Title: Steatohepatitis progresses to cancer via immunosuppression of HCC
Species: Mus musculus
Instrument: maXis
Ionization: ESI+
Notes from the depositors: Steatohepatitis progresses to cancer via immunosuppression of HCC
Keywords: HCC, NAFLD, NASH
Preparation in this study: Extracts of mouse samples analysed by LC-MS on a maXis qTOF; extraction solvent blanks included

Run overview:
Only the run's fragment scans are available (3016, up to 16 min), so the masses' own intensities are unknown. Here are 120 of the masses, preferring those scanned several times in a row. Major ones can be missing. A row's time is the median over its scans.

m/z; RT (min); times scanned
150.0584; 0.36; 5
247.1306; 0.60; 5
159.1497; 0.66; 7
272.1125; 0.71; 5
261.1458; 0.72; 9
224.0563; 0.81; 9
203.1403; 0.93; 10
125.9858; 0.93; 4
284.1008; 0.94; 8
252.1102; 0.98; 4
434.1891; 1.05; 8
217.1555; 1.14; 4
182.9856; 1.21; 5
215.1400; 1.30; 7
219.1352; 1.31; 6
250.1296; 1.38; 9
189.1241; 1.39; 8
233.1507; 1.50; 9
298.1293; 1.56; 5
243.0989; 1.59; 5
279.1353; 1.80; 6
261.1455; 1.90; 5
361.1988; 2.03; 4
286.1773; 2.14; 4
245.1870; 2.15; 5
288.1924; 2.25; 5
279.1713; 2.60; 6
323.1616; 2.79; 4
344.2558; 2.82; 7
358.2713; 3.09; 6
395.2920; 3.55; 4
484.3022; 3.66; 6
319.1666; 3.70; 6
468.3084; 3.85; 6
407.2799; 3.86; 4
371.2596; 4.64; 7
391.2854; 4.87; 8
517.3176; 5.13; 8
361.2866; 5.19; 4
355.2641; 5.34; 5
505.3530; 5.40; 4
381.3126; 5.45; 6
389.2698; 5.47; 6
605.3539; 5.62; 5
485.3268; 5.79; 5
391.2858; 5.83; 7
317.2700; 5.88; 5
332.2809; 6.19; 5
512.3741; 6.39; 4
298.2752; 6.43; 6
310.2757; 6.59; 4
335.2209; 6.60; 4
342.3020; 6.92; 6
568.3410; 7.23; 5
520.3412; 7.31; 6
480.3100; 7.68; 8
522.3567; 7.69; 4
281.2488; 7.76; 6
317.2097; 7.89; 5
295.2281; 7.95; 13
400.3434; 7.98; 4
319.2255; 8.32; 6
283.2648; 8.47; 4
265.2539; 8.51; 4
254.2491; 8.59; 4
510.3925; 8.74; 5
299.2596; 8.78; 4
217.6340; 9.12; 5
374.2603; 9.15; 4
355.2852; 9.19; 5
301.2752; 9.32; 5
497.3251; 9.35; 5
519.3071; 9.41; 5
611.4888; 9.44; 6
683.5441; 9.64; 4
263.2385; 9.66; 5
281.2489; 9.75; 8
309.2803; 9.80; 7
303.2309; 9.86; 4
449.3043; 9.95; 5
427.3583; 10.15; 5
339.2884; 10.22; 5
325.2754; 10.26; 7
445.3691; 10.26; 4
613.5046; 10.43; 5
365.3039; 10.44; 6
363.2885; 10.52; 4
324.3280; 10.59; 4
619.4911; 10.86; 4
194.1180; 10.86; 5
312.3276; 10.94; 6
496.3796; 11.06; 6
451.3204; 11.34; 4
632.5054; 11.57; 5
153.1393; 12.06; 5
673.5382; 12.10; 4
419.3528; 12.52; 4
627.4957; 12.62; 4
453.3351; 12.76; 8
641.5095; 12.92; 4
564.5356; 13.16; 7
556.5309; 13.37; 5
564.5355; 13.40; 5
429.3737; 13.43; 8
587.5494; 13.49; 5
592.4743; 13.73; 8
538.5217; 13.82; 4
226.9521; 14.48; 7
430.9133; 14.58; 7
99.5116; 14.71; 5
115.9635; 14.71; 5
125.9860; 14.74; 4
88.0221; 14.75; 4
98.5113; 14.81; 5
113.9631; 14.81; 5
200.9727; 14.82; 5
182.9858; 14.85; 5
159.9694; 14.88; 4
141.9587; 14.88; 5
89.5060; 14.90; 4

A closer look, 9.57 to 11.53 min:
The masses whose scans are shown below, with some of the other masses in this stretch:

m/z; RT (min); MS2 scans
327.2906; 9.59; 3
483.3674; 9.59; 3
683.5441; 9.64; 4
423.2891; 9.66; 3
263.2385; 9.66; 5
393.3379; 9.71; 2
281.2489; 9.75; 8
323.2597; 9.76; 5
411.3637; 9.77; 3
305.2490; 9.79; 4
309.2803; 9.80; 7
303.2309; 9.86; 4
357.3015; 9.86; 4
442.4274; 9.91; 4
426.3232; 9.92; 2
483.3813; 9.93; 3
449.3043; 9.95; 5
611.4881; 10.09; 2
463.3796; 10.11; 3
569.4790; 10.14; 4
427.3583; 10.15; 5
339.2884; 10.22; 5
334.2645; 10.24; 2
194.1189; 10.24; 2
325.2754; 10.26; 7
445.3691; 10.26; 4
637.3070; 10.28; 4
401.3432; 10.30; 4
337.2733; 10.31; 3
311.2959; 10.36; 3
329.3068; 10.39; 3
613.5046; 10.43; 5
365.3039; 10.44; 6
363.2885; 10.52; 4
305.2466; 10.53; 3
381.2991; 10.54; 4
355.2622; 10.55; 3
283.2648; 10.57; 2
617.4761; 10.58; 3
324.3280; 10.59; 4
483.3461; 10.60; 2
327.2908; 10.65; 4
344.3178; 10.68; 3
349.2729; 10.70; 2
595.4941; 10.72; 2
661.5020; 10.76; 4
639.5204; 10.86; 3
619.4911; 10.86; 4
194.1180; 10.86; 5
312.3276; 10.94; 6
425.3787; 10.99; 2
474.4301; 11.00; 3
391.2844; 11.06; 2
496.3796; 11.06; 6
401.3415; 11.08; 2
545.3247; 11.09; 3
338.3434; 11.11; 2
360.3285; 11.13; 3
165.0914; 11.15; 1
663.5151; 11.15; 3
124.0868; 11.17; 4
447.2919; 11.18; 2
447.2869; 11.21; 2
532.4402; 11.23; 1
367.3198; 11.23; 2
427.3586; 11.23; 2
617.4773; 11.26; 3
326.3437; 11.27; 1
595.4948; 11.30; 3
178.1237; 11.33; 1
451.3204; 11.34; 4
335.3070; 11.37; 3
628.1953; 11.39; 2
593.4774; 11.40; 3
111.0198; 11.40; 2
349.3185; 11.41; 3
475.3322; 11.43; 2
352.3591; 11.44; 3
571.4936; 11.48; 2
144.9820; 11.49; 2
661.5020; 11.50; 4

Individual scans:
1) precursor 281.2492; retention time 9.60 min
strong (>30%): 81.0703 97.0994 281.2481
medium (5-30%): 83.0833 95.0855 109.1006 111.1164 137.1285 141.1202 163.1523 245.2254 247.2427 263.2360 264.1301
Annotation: Ion formula C18H33O2+; adduct and structure open.

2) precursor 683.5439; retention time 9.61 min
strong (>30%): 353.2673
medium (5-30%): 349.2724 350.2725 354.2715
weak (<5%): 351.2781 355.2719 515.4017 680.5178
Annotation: Ion formula probably C38H76NaO8+. Estimated probability 0.65.

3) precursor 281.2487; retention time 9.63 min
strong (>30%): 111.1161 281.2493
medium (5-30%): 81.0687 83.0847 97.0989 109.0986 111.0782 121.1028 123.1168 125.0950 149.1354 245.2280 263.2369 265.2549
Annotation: Ion formula C18H33O2+; adduct and structure open.

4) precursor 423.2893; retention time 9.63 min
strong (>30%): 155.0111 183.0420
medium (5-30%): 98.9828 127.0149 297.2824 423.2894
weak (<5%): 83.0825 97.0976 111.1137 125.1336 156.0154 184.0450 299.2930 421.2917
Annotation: Ion formula probably C21H44O6P+. A better scan would help confirm this. Estimated probability 0.78.
Fragment ions:
  423.2894 precursor
  183.0420 C5H12O5P+
  155.0111 C3H8O5P+
  127.0149 C2H8O4P+

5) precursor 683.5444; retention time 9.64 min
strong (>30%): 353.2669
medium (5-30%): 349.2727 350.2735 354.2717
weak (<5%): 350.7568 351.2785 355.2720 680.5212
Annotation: Ion formula probably C38H76NaO8+. Estimated probability 0.65.
Fragment ions:
  353.2669 C19H38NaO4+

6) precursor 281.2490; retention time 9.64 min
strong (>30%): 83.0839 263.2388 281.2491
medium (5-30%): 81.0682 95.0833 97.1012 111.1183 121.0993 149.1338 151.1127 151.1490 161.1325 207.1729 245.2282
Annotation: Ion formula C18H33O2+; adduct and structure open. A better scan would help confirm this.

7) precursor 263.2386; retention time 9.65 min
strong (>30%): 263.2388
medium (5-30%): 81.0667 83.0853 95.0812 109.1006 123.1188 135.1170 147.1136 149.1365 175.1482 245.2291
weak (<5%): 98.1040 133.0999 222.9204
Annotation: Small ions: 135.1170 C10H15+, 83.0853 C6H11+.

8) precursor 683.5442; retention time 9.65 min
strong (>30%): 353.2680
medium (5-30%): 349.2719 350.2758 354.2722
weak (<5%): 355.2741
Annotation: Ion formula probably C38H76NaO8+. Estimated probability 0.65.
Fragment ions:
  349.2719 C20H38NaO3+

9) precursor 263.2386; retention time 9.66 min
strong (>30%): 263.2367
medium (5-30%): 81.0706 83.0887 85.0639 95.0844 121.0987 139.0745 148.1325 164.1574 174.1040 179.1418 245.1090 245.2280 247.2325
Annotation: Ion formula C18H31O+; adduct and structure open. A better scan would help confirm this.

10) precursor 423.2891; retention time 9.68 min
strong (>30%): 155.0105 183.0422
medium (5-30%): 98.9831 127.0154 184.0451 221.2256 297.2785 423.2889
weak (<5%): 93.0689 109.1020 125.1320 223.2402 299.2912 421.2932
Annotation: Ion formula probably C21H44O6P+. A better scan would help confirm this. Estimated probability 0.71.
Fragment ions:
  423.2889 precursor
  297.2785 C19H37O2+ loss of C2H7O4P
  221.2256 C16H29+
  183.0422 C5H12O5P+
  155.0105 C3H8O5P+
  127.0154 C2H8O4P+
Possible structures for C21H43O6P [M+H]+ (probability):
  CCCCCCCCCCCCCCCC1OCC(COP(=O)(OC)OC)O1 (0.13)
  2,3-dihydroxypropyl [(Z)-octadec-9-enyl] hydrogen phosphate, CCCCCCCCC=CCCCCCCCCOP(=O)(O)OCC(O)CO (0.03)
  not listed (0.84)

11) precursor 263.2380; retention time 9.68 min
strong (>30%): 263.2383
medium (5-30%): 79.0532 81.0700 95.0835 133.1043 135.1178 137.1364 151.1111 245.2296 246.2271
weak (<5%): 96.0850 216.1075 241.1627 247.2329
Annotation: Ion formula C18H31O+; adduct and structure open.

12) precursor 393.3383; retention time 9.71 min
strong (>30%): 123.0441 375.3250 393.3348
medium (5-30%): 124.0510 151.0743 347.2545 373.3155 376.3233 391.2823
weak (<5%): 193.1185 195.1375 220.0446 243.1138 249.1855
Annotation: C25H45O3+; most likely C25H44O3 as [M+H]+. No structure assigned. A better scan would help confirm this. Estimated probability 0.74.
Fragment ions:
  393.3348 precursor
  375.3250 C25H43O2+ loss of H2O
  123.0441 C7H7O2+

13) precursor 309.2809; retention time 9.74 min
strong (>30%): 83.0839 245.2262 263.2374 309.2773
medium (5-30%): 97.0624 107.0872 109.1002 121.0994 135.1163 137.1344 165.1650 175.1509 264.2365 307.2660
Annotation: Probably FA 18:2 ethyl ester, C20H36O2, as [M+H]+.

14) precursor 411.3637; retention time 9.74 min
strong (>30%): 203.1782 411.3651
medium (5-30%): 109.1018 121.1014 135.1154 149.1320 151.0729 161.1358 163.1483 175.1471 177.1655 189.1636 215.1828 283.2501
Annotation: Small ions: 163.1483 C12H19+, 149.1320 C11H17+, 121.1014 C9H13+, 109.1018 C8H13+.

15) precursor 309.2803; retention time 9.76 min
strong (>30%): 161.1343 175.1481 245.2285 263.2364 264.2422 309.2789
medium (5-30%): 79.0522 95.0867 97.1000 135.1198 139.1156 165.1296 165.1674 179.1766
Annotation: Probably FA 18:2 ethyl ester, C20H36O2, as [M+H]+. Some main peaks are unassigned, so the spectrum may be mixed.

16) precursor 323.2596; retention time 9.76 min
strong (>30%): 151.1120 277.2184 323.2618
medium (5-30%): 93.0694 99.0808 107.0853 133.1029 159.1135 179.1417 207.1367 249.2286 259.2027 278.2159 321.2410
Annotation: C20H35O3+; most likely C20H34O3 as [M+H]+. No structure assigned.

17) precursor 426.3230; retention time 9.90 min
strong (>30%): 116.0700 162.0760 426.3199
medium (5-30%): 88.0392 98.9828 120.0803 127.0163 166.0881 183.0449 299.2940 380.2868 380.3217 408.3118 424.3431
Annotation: C24H44NO5+; most likely C24H43NO5 as [M+H]+. No structure assigned. Estimated probability 0.83.
Fragment ions:
  426.3199 precursor
  408.3118 C24H42NO4+ loss of H2O
  299.2940 C19H39O2+ loss of C5H5NO3
  162.0760 C6H12NO4+
  120.0803 C8H10N+
  116.0700 C5H10NO2+
  88.0392 C3H6NO2+

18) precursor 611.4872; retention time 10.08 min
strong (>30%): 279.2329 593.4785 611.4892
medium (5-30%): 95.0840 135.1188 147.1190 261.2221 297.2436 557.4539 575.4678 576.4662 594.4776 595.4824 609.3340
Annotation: Ion formula probably C36H67O7+. A better scan would help confirm this. Estimated probability 0.70.
Fragment ions:
  611.4892 precursor
  593.4785 C36H65O6+ loss of H2O
  575.4678 C36H63O5+ loss of 2 H2O
  297.2436 C18H33O3+
  279.2329 C18H31O2+
  261.2221 C18H29O+

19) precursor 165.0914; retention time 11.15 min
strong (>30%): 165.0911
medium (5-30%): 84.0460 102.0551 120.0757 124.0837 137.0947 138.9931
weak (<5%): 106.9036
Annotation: Ion formula C10H13O2+; adduct and structure open. A better scan would help confirm this.

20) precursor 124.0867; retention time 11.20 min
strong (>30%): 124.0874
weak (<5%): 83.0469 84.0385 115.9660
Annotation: Ion formula probably C6H10N3+. A better scan would help confirm this.

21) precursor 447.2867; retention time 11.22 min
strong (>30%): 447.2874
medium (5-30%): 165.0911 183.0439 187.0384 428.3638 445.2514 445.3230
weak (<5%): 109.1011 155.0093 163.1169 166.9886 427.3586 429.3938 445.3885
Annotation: Ion formula probably C28H40NaO3+. Another ion of the same compound would help confirm this.

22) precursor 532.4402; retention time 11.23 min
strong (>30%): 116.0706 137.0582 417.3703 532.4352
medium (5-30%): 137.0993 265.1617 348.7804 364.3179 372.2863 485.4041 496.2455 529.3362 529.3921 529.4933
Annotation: Small ions: 116.0706 C5H10NO2+.

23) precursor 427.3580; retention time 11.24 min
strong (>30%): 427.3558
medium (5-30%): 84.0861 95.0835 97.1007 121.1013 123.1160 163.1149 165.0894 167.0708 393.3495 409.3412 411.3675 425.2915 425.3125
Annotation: Ion formula probably C29H47O2+.

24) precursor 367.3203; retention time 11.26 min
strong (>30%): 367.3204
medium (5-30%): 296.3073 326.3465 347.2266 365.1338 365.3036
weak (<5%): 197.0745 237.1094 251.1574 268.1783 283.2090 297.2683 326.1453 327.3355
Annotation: Ion formula probably C21H44NaO3+. A better scan would help confirm this.

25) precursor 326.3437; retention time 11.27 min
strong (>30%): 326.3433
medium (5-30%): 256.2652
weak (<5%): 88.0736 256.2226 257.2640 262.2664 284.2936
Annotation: Ion formula C21H44NO+; adduct and structure open. A better scan would help confirm this.

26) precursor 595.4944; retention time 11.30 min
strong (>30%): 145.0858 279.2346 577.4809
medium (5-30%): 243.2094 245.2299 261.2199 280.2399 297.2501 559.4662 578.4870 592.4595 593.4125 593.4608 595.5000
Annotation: Ion formula probably C36H67O6+.

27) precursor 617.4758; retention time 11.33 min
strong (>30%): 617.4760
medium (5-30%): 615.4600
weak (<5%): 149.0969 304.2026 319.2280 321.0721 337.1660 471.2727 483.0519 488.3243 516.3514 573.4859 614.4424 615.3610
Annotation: Ion formula probably C36H66NaO6+. A better scan would help confirm this.

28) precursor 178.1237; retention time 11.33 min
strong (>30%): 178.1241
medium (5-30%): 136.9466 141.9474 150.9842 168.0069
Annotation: Ion formula probably C11H16NO+.

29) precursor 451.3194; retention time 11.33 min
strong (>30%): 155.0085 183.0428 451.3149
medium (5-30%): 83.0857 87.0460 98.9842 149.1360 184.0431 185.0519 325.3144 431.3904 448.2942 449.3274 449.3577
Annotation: Ion formula probably C23H48O6P+. A better scan would help confirm this.

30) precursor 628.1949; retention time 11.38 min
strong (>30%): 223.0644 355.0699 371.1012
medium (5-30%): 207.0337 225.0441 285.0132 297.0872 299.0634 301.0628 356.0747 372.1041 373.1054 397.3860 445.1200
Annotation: Likely siloxane background ion. Estimated probability 0.95.

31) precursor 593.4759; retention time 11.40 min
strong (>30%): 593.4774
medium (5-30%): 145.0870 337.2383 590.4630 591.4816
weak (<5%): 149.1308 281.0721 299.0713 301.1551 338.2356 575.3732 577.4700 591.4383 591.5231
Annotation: Ion formula probably C36H65O6+. A better scan would help confirm this. Estimated probability 0.51.
Fragment ions:
  593.4774 precursor
  337.2383 C20H33O4+
  145.0870 C7H13O3+

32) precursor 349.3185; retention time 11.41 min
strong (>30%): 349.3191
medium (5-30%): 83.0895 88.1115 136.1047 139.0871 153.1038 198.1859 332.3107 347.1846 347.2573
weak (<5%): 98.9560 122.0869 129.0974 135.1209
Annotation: Small ions: 139.0871 C7H11N2O+, 88.1115 C5H14N+.

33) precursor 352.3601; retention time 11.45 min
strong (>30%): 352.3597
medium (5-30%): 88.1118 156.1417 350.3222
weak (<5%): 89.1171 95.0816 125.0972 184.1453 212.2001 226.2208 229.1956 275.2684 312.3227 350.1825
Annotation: Ion formula probably C23H46NO+. A better scan would help confirm this.

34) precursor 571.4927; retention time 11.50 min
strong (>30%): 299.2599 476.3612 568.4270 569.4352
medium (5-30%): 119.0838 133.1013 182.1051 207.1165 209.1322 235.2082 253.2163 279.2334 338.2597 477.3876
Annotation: Ion formula probably C34H67O6+. A better scan would help confirm this. Some main peaks are unassigned, so the spectrum may be mixed.

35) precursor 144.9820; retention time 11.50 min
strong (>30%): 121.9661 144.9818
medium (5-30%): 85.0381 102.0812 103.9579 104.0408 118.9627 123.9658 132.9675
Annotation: Likely inorganic or metal-containing ion. Estimated probability 0.80.

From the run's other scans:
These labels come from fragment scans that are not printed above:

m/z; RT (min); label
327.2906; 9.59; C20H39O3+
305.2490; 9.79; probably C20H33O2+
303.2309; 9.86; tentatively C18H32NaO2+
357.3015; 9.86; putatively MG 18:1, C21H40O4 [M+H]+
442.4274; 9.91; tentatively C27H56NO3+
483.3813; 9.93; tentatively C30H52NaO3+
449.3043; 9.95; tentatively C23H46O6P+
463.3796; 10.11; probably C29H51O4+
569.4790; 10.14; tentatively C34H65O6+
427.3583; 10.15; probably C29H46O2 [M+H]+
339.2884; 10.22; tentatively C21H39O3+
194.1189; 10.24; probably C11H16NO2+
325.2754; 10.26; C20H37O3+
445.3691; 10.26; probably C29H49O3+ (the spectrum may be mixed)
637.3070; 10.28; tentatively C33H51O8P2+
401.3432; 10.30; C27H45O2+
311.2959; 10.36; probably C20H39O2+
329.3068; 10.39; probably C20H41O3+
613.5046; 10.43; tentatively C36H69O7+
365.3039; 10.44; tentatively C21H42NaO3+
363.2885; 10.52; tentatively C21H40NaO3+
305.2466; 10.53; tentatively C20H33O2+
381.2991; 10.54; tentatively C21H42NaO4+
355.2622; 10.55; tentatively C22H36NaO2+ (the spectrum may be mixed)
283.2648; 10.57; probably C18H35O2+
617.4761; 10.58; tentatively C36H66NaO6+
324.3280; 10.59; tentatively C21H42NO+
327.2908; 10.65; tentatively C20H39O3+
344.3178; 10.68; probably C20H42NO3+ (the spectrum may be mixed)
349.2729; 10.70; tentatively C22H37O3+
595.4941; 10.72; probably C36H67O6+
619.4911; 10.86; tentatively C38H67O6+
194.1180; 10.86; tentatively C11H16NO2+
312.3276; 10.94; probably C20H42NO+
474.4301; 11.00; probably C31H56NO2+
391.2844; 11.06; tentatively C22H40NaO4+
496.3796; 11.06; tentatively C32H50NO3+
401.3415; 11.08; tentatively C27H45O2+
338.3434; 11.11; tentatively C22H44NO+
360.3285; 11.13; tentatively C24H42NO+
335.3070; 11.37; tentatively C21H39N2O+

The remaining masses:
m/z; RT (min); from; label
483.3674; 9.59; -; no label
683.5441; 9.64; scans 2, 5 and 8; tentatively C38H76NaO8+
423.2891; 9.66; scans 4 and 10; tentatively C21H44O6P+
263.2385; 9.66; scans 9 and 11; probably C18H31O+
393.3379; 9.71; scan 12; probably C25H44O3 [M+H]+
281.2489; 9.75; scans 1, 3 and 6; probably C18H33O2+
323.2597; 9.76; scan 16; probably C20H34O3 [M+H]+
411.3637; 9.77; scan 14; no label
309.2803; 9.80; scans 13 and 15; likely FA 18:2 ethyl ester, C20H36O2 [M+H]+
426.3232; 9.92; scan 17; probably C24H43NO5 [M+H]+
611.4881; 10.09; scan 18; tentatively C36H67O7+
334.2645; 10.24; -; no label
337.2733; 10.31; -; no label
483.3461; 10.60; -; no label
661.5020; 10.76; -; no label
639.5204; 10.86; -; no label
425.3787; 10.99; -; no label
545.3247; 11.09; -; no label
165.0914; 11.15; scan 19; probably C10H13O2+
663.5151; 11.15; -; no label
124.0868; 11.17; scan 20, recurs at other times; tentatively C6H10N3+ (perhaps background, or a peak's tail)
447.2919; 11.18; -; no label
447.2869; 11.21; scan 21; tentatively C28H40NaO3+
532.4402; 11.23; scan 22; no label
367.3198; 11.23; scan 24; tentatively C21H44NaO3+
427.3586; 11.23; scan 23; tentatively C29H47O2+
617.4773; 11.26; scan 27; tentatively C36H66NaO6+
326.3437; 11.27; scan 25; probably C21H44NO+
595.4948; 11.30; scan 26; tentatively C36H67O6+
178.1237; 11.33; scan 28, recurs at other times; tentatively C11H16NO+ (perhaps background, or a peak's tail)
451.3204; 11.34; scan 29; tentatively C23H48O6P+
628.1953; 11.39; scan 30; probably a siloxane background ion
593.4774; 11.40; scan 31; tentatively C36H65O6+
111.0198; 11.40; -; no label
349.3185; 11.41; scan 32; no label
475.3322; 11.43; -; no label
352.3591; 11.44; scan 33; tentatively C23H46NO+
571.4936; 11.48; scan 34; tentatively C34H67O6+ (the spectrum may be mixed)
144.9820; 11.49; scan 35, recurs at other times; probably an inorganic or metal-containing ion (perhaps background, or a peak's tail)
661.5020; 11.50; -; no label